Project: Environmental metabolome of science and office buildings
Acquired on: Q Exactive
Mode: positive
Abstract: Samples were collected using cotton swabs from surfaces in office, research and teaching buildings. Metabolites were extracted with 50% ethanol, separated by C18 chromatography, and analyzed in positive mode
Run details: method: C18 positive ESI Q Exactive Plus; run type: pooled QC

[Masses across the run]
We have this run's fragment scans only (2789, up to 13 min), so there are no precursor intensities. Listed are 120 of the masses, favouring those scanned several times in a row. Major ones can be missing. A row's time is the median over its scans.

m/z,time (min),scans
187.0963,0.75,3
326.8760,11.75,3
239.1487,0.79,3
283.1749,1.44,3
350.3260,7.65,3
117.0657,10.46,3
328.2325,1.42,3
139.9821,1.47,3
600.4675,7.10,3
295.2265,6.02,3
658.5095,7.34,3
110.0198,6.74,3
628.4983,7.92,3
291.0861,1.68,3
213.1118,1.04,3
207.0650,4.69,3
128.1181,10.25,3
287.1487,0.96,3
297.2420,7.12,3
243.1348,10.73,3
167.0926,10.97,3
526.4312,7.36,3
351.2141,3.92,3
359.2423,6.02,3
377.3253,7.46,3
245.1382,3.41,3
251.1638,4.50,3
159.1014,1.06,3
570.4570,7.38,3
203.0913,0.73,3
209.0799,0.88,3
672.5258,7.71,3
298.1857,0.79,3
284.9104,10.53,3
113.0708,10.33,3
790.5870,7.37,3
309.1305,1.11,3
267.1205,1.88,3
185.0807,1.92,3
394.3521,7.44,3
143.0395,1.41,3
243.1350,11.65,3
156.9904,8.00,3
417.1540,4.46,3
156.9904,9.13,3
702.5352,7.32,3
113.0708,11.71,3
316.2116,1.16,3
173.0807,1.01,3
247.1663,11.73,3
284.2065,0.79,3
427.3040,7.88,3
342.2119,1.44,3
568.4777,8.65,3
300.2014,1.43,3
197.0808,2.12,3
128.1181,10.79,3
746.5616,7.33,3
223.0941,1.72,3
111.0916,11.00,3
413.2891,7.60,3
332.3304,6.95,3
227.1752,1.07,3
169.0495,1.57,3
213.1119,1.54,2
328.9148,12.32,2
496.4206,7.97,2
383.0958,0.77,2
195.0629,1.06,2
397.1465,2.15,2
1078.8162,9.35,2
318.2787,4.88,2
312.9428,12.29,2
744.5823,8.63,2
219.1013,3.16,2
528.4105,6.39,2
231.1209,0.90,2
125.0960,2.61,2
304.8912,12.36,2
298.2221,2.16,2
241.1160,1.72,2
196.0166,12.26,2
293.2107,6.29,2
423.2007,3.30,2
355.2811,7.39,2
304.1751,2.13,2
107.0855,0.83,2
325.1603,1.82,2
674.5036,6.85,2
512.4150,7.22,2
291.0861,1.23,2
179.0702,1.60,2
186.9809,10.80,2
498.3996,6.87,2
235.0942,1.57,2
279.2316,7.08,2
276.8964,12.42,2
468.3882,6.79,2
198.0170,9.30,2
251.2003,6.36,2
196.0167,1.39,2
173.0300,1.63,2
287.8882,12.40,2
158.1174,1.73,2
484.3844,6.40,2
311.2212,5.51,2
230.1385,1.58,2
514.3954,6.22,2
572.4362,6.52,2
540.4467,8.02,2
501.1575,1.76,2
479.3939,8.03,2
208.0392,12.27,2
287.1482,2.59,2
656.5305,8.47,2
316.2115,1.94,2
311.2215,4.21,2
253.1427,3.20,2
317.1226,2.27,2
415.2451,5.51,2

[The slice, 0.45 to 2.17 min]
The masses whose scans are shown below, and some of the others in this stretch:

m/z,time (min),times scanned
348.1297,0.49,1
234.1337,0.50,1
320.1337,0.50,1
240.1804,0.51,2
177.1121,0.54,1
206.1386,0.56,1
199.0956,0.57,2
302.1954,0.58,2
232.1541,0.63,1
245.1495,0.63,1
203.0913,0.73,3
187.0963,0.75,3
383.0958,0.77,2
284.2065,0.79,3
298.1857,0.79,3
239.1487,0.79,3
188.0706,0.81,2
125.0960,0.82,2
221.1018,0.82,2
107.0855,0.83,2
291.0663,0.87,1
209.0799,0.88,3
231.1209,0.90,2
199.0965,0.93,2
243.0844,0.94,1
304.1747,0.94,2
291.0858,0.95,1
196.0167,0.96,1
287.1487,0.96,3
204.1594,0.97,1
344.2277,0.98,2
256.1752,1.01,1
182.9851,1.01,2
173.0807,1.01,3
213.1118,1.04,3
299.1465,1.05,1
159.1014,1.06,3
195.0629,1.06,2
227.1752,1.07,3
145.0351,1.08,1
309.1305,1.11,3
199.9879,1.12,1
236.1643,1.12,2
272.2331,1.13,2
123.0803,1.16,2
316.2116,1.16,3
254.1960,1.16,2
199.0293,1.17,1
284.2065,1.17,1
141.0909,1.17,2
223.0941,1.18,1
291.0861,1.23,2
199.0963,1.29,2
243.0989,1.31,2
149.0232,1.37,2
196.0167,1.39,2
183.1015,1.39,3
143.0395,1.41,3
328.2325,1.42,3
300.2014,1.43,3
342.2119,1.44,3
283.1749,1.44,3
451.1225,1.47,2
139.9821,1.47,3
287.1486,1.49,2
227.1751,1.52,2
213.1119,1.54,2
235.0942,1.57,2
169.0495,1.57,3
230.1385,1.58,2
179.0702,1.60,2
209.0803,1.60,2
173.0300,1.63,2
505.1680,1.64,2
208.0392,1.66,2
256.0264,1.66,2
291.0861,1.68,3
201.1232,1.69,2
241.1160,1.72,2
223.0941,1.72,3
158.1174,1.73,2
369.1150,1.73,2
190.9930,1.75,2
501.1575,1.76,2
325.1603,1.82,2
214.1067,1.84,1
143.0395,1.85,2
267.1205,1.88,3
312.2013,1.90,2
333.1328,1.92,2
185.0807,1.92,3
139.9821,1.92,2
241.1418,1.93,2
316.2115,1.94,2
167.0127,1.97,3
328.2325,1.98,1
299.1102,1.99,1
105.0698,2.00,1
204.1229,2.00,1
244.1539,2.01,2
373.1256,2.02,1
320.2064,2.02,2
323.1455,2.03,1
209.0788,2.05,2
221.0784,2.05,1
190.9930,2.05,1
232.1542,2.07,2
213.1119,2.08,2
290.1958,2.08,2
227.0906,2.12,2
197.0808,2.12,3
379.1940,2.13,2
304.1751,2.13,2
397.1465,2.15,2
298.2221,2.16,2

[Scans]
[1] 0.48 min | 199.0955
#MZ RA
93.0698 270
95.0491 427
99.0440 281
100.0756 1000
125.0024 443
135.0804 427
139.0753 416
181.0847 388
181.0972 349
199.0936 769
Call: Precursor loses H2O to 181.0847, C2H4O2 to 139.0753, CH2O2 + H2O to 135.0804. Small ions: 139.0753 C8H11O2+, 135.0804 C9H11O+, 99.0440 C5H7O2+, 95.0491 C6H7O+, 93.0698 C7H9+.

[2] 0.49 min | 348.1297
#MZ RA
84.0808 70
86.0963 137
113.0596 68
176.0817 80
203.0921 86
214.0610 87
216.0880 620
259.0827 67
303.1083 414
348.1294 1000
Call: [M+H]+ of C15H17N5O5; probably Kinetin Riboside, OCC1OC(n2cnc3c(NCc4ccco4)ncnc32)C(O)C1O or a near isomer.
Peaks: m/z 348.1294 C15H18N5O5+ (precursor); m/z 303.1083 C14H15N4O4+ loss of CH3NO; m/z 259.0827 C12H11N4O3+ loss of C3H7NO2; m/z 216.0880 C10H10N5O+; m/z 214.0610 C11H8N3O2+; m/z 176.0817 C9H10N3O+; m/z 113.0596 C6H9O2+; m/z 86.0963 C5H12N+; m/z 84.0808 C5H10N+
Ranked candidates for C15H17N5O5 [M+H]+: Kinetin Riboside, OCC1OC(n2cnc3c(NCc4ccco4)ncnc32)C(O)C1O, p=0.46; CC#Cc1nc(N)c2c(C(N)=O)cn(C3OC(CO)C(O)C3O)c2n1, p=0.06; not listed, p=0.48

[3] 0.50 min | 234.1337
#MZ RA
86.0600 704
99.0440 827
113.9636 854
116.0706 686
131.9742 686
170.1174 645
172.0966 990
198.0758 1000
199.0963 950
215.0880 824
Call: Tentative composition C10H20NO5+.
Peaks: m/z 199.0963 C10H15O4+ loss of H2O + NH3; m/z 172.0966 C8H14NO3+ loss of C2H6O2; m/z 170.1174 C9H16NO2+ loss of CH2O2 + H2O; m/z 99.0440 C5H7O2+

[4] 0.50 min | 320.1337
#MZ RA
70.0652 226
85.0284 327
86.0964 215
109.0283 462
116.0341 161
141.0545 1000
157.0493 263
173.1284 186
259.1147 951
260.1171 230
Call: The ion is C13H22NO8+.
Peaks: m/z 157.0493 C7H9O4+; m/z 141.0545 C7H9O3+; m/z 109.0283 C6H5O2+; m/z 85.0284 C4H5O2+

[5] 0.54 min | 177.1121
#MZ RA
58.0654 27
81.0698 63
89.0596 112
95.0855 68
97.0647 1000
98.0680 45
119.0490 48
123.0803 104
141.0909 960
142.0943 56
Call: Ion C8H17O4+, likely [M+H]+ of C8H16O4; structure open.
Peaks: m/z 141.0909 C8H13O2+ loss of 2 H2O; m/z 123.0803 C8H11O+ loss of 3 H2O; m/z 97.0647 C6H9O+; m/z 95.0855 C7H11+; m/z 89.0596 C4H9O2+ loss of C4H8O2; m/z 81.0698 C6H9+
Ranked candidates for C8H16O4 [M+H]+: CC(O)C1(O)CCC(O)OC1C (in silico), p=0.08; 2,3-Dihydropyrenophorolic acid, CC(O)CCC(O)CCC(=O)O, p=0.04; not listed, p=0.88

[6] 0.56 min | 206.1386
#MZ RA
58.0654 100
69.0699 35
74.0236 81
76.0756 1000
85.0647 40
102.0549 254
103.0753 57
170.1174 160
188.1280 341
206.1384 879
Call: Level 2: Dexpanthenol | C9H19NO4 | [M+H]+ | CC(C)(CO)C(O)C(=O)NCCCO A positional isomer or stereoisomer could give the same spectrum. Belongs to Lipids and lipid-like molecules / Fatty Acyls.
Peaks: m/z 206.1384 C9H20NO4+ (precursor); m/z 188.1280 C9H18NO3+ loss of H2O; m/z 170.1174 C9H16NO2+ loss of 2 H2O; m/z 103.0753 C5H11O2+; m/z 102.0549 C4H8NO2+; m/z 85.0647 C5H9O+; m/z 76.0756 C3H10NO+; m/z 74.0236 C2H4NO2+; m/z 69.0699 C5H9+; m/z 58.0654 C3H8N+

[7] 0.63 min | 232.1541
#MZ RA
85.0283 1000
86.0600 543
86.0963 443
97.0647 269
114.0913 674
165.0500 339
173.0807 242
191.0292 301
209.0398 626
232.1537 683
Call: Lipid: CAR 4:0 (C11H21NO4, [M+H]+).
Peaks: m/z 232.1537 C11H22NO4+ (precursor); m/z 173.0807 C8H13O4+ loss of C3H9N; m/z 114.0913 C6H12NO+; m/z 97.0647 C6H9O+; m/z 86.0963 C5H12N+; m/z 86.0600 C4H8NO+; m/z 85.0283 C4H5O2+

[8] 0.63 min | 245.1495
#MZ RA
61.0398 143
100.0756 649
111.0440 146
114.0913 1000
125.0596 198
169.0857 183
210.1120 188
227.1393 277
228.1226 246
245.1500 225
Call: The ion is C11H21N2O4+.
Peaks: m/z 245.1500 C11H21N2O4+ (precursor); m/z 228.1226 C11H18NO4+ loss of NH3; m/z 227.1393 C11H19N2O3+ loss of H2O; m/z 210.1120 C11H16NO3+ loss of H2O + NH3; m/z 169.0857 C9H13O3+ loss of C2H8N2O; m/z 125.0596 C7H9O2+; m/z 114.0913 C6H12NO+; m/z 111.0440 C6H7O2+; m/z 100.0756 C5H10NO+

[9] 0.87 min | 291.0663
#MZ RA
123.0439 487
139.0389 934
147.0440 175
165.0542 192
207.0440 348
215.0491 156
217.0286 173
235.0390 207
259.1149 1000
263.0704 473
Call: Precursor loses CO to 263.0704. Small ions: 139.0389 C7H7O3+, 123.0439 C7H7O2+.

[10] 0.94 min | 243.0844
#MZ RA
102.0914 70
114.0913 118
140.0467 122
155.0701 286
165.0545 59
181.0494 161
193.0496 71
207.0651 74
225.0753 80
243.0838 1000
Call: Small ions: 155.0701 C8H11O3+.

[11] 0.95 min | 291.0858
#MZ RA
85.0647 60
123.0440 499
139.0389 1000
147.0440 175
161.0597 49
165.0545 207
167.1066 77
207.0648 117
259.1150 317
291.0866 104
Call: Likely epicatechin, Oc1cc(O)c2c(c1)OC(c1ccc(O)c(O)c1)C(O)C2 (C15H14O6, [M+H]+). Likely class: Flavonoids.
Peaks: m/z 291.0866 C15H15O6+ (precursor); m/z 207.0648 C11H11O4+ loss of C4H4O2; m/z 165.0545 C9H9O3+; m/z 161.0597 C10H9O2+; m/z 147.0440 C9H7O2+; m/z 139.0389 C7H7O3+; m/z 123.0440 C7H7O2+; m/z 85.0647 C5H9O+
Ranked candidates for C15H14O6 [M+H]+: epicatechin, Oc1cc(O)c2c(c1)OC(c1ccc(O)c(O)c1)C(O)C2, p=0.81; not listed, p=0.19

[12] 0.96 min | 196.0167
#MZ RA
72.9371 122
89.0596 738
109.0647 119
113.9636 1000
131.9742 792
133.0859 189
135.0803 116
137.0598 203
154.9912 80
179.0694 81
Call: Likely iron adduct ion: FeC6H10N3O+.

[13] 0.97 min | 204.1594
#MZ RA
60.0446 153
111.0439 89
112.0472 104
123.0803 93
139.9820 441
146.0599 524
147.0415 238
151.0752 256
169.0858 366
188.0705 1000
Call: Tentative composition C10H22NO3+. A better scan would help confirm this. Much of the strong signal is not assigned to this ion.

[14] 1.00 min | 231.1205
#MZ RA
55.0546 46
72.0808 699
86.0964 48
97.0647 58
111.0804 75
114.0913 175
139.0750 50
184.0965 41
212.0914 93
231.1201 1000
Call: Tentative composition C9H20NaO5+. This ion alone may not settle the call.

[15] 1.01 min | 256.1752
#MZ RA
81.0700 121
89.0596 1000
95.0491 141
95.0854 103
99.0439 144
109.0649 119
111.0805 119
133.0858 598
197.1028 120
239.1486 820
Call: [M+NH4]+ of C10H22O6; best candidate, uncertain: pentaethylene glycol, OCCOCCOCCOCCOCCO.
Peaks: m/z 239.1486 C10H23O6+ loss of NH3; m/z 133.0858 C6H13O3+; m/z 111.0805 C7H11O+; m/z 109.0649 C7H9O+; m/z 99.0439 C5H7O2+; m/z 95.0854 C7H11+; m/z 95.0491 C6H7O+; m/z 89.0596 C4H9O2+; m/z 81.0700 C6H9+
Ranked candidates for C10H22O6 [M+NH4]+: pentaethylene glycol, OCCOCCOCCOCCOCCO, p=0.60; not listed, p=0.40

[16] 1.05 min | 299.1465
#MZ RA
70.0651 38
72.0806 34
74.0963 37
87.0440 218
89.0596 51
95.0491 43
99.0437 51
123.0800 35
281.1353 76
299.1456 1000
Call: Precursor loses H2O to 281.1353. Small ions: 123.0800 C8H11O+, 99.0437 C5H7O2+, 95.0491 C6H7O+, 89.0596 C4H9O2+, 87.0440 C4H7O2+, 74.0963 C4H12N+, 72.0806 C4H10N+, 70.0651 C4H8N+. Possible markers: 89.0596 (polyethylene glycol unit), 70.0651 (proline immonium).

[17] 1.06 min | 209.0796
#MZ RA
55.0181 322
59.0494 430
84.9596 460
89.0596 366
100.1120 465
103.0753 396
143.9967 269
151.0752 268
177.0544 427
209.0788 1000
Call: Precursor loses CH4O to 177.0544. Small ions: 151.0752 C9H11O2+, 103.0753 C5H11O2+, 89.0596 C4H9O2+, 59.0494 C3H7O+, 55.0181 C3H3O+. Possible markers: 89.0596 (polyethylene glycol unit).

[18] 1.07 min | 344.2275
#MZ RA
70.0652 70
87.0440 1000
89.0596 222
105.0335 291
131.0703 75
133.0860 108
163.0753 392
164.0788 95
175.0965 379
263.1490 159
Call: Likely heptaethylene glycol, OCCOCCOCCOCCOCCOCCOCCO (C14H30O8, [M+NH4]+).
Peaks: m/z 263.1490 C12H23O6+; m/z 175.0965 C8H15O4+; m/z 163.0753 C10H11O2+; m/z 133.0860 C6H13O3+; m/z 131.0703 C6H11O3+; m/z 105.0335 C7H5O+; m/z 89.0596 C4H9O2+; m/z 87.0440 C4H7O2+
Ranked candidates for C14H30O8 [M+NH4]+: heptaethylene glycol, OCCOCCOCCOCCOCCOCCOCCO, p=0.75; not listed, p=0.25

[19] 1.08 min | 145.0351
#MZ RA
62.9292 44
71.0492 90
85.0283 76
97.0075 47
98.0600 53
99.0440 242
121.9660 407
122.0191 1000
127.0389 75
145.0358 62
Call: Small ions: 99.0440 C5H7O2+, 85.0283 C4H5O2+, 71.0492 C4H7O+.

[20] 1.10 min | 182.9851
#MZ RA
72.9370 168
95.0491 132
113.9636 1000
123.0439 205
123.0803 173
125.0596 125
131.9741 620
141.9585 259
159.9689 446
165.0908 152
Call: Likely iron adduct ion: FeC5H7N2O2+. A better scan would help confirm this.

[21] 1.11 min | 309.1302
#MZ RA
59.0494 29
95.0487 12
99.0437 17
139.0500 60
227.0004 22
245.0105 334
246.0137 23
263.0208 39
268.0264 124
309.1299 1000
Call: Tentative composition C14H22NaO6+. This ion alone may not settle the call.

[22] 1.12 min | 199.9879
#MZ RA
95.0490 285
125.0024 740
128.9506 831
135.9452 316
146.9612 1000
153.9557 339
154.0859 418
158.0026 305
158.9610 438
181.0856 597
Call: Likely iron adduct ion: FeC5H8N2O3+.

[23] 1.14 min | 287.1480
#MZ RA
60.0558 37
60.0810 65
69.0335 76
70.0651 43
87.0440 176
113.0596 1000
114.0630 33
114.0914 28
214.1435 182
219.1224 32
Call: Ion C14H23O6+, likely [M+H]+ of C14H22O6; structure open.
Peaks: m/z 113.0596 C6H9O2+; m/z 87.0440 C4H7O2+; m/z 69.0335 C4H5O+
Ranked candidates for C14H22O6 [M+H]+: C=C(C)C(=O)OCCOCCOCCOC(=O)C(=C)C, p=0.53; not listed, p=0.47

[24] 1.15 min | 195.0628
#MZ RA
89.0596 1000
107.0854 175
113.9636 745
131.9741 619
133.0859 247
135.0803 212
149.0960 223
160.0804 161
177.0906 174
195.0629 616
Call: Tentative composition C8H12NaO4+. A better scan would help confirm this.

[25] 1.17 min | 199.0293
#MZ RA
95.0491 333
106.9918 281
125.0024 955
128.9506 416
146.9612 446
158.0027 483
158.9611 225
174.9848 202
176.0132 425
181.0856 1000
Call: No annotation.

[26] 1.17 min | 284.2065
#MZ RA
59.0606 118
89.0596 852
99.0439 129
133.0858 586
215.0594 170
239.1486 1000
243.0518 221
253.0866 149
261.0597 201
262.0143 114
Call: Ion C12H30NO6+, likely [M+NH4]+ of C12H26O6; structure open.
Peaks: m/z 239.1486 C10H23O6+ loss of C2H7N; m/z 133.0858 C6H13O3+; m/z 99.0439 C5H7O2+; m/z 89.0596 C4H9O2+
Ranked candidates for C12H26O6 [M+NH4]+: 3,6,9,12,15-Pentaoxaheptadecan-1-ol, CCOCCOCCOCCOCCOCCO, p=0.29; not listed, p=0.71

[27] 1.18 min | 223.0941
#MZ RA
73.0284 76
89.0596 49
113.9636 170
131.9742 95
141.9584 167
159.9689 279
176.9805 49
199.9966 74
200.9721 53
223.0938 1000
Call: Tentative composition C10H16NaO4+. This ion alone may not settle the call.

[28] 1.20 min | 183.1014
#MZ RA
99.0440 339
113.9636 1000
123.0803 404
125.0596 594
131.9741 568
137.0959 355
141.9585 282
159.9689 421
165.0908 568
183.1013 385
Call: Ion C10H15O3+, likely [M+H]+ of C10H14O3; structure open.
Peaks: m/z 183.1013 C10H15O3+ (precursor); m/z 165.0908 C10H13O2+ loss of H2O; m/z 137.0959 C9H13O+ loss of CH2O2; m/z 125.0596 C7H9O2+ loss of C3H6O; m/z 123.0803 C8H11O+ loss of C2H4O2; m/z 99.0440 C5H7O2+ loss of C5H8O

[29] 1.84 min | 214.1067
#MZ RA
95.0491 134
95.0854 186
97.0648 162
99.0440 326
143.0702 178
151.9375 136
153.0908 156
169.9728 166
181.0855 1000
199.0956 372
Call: Tentative composition C10H16NO4+.
Peaks: m/z 153.0908 C9H13O2+ loss of CH3NO2; m/z 143.0702 C7H11O3+ loss of C3H5NO; m/z 99.0440 C5H7O2+; m/z 97.0648 C6H9O+; m/z 95.0854 C7H11+; m/z 95.0491 C6H7O+

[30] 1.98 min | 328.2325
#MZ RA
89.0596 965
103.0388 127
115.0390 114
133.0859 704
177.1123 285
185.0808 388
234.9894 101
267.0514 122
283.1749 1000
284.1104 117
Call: Tentative composition C14H34NO7+.
Peaks: m/z 283.1749 C12H27O7+ loss of C2H7N; m/z 177.1123 C8H17O4+; m/z 133.0859 C6H13O3+; m/z 115.0390 C5H7O3+; m/z 103.0388 C4H7O3+; m/z 89.0596 C4H9O2+
Ranked candidates for C14H30O7 [M+NH4]+: CCOCCOCCOCCOCCOCCOCCO, p=0.19; CCC(O)COCCOCCOCCOCCOCCO, p=0.08; not listed, p=0.73

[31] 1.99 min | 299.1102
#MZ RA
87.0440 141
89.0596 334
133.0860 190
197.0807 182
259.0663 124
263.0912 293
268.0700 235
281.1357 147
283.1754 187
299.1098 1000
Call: Tentative composition C12H20NaO7+. This ion alone may not settle the call.
Peaks: m/z 299.1098 C12H20NaO7+ (precursor); m/z 197.0807 C10H13O4+; m/z 133.0860 C6H13O3+; m/z 89.0596 C4H9O2+; m/z 87.0440 C4H7O2+

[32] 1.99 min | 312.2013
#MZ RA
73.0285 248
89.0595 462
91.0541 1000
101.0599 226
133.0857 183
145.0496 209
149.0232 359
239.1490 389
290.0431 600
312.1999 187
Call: Ion C13H30NO7+, likely [M+NH4]+ of C13H26O7; structure open. A better scan would help confirm this.
Peaks: m/z 312.1999 C13H30NO7+ (precursor); m/z 239.1490 C10H23O6+ loss of C3H7NO; m/z 145.0496 C6H9O4+; m/z 133.0857 C6H13O3+; m/z 101.0599 C5H9O2+; m/z 91.0541 C7H7+; m/z 89.0595 C4H9O2+; m/z 73.0285 C3H5O2+

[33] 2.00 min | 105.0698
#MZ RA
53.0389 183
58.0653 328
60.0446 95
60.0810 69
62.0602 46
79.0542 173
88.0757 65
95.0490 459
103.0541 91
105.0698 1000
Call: The ion is C8H9+.

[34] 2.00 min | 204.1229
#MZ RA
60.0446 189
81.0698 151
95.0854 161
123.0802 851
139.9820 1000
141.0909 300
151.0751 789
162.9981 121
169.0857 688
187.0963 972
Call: Ion C9H18NO4+, likely [M+NH4]+ of C9H14O4; structure open.
Peaks: m/z 187.0963 C9H15O4+ loss of NH3; m/z 169.0857 C9H13O3+ loss of H2O + NH3; m/z 151.0751 C9H11O2+ loss of 2 H2O + NH3; m/z 141.0909 C8H13O2+ loss of CH5NO2; m/z 123.0802 C8H11O+; m/z 95.0854 C7H11+; m/z 81.0698 C6H9+

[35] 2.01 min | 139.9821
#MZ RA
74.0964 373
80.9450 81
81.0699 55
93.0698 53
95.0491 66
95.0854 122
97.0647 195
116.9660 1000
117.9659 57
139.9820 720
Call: No annotation.

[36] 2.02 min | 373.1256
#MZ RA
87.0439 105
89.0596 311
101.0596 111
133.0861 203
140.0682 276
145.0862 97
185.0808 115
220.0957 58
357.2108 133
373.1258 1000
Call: Small ions: 145.0862 C7H13O3+, 133.0861 C6H13O3+, 101.0596 C5H9O2+, 89.0596 C4H9O2+, 87.0439 C4H7O2+. Possible markers: 133.0861 (polyethylene glycol unit), 89.0596 (polyethylene glycol unit).

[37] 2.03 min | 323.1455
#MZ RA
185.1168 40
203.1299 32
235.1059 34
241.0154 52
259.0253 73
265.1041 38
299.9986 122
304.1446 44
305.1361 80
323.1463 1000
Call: Tentative composition C15H24NaO6+. A better scan would help confirm this.

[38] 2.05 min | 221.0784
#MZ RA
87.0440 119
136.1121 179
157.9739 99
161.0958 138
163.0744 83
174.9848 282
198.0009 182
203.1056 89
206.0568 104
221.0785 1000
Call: Ion C10H14NaO4+, likely [M+Na]+ of C10H14O4; structure open.

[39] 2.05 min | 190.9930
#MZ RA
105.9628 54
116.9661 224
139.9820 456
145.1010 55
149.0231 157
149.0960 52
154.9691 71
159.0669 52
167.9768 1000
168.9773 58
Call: Reads as inorganic or metal-containing ion.

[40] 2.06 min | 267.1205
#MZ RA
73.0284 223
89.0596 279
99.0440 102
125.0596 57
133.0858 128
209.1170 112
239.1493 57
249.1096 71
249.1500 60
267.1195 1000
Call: Ion C12H20NaO5+, likely [M+Na]+ of C12H20O5; structure open. A better scan would help confirm this.
Peaks: m/z 267.1195 C12H20NaO5+ (precursor); m/z 249.1096 C12H18NaO4+ loss of H2O; m/z 209.1170 C12H17O3+; m/z 133.0858 C6H13O3+; m/z 125.0596 C7H9O2+; m/z 99.0440 C5H7O2+; m/z 89.0596 C4H9O2+; m/z 73.0284 C3H5O2+

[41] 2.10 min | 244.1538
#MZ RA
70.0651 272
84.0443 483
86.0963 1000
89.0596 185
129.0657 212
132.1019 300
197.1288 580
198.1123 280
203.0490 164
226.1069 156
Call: Tentative composition C12H22NO4+. Likely class: Carboxylic acids and derivatives.
Peaks: m/z 198.1123 C10H16NO3+ loss of C2H6O; m/z 132.1019 C6H14NO2+; m/z 89.0596 C4H9O2+; m/z 86.0963 C5H12N+; m/z 84.0443 C4H6NO+; m/z 70.0651 C4H8N+

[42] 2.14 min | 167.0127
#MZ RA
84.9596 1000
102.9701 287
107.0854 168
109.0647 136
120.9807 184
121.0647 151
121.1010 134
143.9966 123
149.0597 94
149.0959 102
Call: Reads as inorganic or metal-containing ion. A better scan would help confirm this.

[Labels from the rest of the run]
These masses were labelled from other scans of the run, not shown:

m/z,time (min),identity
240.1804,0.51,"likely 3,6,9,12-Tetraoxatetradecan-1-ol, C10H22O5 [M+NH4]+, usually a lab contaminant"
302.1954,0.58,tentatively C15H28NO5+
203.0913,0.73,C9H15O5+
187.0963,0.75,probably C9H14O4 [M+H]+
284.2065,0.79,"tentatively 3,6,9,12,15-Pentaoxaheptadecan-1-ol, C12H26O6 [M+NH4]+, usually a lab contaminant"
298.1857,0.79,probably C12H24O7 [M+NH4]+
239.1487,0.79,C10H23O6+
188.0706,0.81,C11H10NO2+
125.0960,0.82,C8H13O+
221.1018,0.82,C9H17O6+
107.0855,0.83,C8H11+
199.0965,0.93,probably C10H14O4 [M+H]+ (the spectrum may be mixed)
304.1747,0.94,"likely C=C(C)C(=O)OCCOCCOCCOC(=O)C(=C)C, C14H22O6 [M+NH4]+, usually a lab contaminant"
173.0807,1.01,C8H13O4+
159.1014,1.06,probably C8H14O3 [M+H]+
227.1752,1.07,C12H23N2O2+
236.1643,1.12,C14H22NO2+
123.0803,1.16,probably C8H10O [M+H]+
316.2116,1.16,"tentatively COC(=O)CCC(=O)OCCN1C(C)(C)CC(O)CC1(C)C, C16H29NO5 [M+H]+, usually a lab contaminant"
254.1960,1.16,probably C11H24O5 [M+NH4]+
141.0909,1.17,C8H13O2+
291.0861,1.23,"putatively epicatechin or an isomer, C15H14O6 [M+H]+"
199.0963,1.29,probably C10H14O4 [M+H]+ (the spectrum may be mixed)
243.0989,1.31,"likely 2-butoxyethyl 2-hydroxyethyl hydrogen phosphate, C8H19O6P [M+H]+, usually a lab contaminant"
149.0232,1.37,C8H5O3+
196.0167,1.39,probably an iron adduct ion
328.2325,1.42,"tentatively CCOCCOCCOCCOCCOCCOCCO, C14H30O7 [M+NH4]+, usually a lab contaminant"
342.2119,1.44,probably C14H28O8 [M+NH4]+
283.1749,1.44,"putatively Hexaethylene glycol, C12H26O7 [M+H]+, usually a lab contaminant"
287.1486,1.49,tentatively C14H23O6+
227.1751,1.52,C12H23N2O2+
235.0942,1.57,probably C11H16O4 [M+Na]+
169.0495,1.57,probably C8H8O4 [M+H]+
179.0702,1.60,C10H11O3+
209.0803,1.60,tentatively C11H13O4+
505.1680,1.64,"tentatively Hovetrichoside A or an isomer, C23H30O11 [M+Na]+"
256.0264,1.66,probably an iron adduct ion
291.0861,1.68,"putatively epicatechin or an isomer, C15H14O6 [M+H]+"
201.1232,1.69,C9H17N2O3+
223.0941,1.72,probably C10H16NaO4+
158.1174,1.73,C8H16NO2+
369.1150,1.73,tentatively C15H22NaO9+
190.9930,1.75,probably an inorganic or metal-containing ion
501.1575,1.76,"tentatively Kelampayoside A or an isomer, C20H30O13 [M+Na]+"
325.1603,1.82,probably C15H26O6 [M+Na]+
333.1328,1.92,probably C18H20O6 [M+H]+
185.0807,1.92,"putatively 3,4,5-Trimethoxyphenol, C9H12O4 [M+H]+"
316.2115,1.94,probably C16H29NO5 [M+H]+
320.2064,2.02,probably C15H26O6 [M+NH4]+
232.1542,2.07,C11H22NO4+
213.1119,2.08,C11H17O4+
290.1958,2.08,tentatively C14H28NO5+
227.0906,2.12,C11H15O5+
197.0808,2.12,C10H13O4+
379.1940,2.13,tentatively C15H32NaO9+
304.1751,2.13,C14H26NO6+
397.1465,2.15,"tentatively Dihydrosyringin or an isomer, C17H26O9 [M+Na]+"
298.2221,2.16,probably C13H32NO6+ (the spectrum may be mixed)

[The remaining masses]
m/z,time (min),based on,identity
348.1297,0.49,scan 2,"likely Kinetin Riboside or an isomer, C15H17N5O5 [M+H]+"
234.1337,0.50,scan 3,tentatively C10H20NO5+
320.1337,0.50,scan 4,C13H22NO8+
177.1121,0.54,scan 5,probably C8H16O4 [M+H]+
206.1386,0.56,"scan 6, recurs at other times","putatively Dexpanthenol, C9H19NO4 [M+H]+ (perhaps background, or a peak's tail)"
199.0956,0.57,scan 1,unlabelled
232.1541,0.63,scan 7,"CAR 4:0, C11H21NO4 [M+H]+"
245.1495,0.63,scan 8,C11H21N2O4+
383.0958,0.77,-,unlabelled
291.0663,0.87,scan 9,unlabelled
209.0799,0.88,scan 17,unlabelled
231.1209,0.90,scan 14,tentatively C9H20NaO5+
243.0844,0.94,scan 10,unlabelled
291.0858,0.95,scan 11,"likely epicatechin, C15H14O6 [M+H]+"
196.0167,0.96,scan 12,probably an iron adduct ion
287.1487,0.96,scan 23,probably C14H22O6 [M+H]+
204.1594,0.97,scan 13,tentatively C10H22NO3+ (the spectrum may be mixed)
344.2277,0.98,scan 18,"likely heptaethylene glycol, C14H30O8 [M+NH4]+, usually a lab contaminant"
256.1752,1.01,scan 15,"tentatively pentaethylene glycol, C10H22O6 [M+NH4]+, usually a lab contaminant"
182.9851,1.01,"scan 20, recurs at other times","probably an iron adduct ion (perhaps background, or a peak's tail)"
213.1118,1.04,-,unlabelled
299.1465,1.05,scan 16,unlabelled
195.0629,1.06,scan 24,tentatively C8H12NaO4+
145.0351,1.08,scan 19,unlabelled
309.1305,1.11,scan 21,tentatively C14H22NaO6+
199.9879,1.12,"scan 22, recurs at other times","probably an iron adduct ion (perhaps background, or a peak's tail)"
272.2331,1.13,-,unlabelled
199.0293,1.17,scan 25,unlabelled
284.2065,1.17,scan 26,probably C12H26O6 [M+NH4]+
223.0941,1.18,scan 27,tentatively C10H16NaO4+
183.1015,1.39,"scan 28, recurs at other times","probably C10H14O3 [M+H]+ (perhaps background, or a peak's tail)"
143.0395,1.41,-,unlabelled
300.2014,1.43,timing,"probably [M+NH4]+ of the molecule that gives 283.1749 (putatively Hexaethylene glycol), usually a lab contaminant"
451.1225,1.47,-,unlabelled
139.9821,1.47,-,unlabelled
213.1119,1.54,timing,probably [M+H]+ of the molecule that gives 235.0942 (C11H16O4)
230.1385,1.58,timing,probably [M+NH4]+ of the molecule that gives 235.0942 (C11H16O4)
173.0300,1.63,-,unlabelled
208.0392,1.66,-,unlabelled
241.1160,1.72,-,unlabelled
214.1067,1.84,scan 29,tentatively C10H16NO4+
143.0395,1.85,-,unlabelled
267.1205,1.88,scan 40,probably C12H20O5 [M+Na]+
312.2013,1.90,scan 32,probably C13H26O7 [M+NH4]+
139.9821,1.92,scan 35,unlabelled
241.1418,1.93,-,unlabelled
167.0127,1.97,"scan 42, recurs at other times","probably an inorganic or metal-containing ion (perhaps background, or a peak's tail)"
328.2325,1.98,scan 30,tentatively C14H34NO7+
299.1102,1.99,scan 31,tentatively C12H20NaO7+
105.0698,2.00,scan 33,probably C8H9+
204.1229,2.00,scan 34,probably C9H14O4 [M+NH4]+
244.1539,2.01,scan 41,tentatively C12H22NO4+
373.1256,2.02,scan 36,unlabelled
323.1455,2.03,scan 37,tentatively C15H24NaO6+
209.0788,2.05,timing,probably [M+Na]+ of the molecule that gives 204.1229 (C9H14O4)
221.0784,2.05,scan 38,probably C10H14O4 [M+Na]+
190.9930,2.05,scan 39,probably an inorganic or metal-containing ion

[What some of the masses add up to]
- At 1.44 min, 2 masses probably come from one molecule, putatively Hexaethylene glycol (C12H26O7), usually a lab contaminant: 283.1749 [M+H]+ and 300.2014 [M+NH4]+.
- At 1.57 min, 3 masses probably come from one molecule, C11H16O4: 235.0942 [M+Na]+, 213.1119 [M+H]+ and 230.1385 [M+NH4]+.
- At 2.00 min, 2 masses probably come from one molecule, C9H14O4: 204.1229 [M+NH4]+ and 209.0788 [M+Na]+.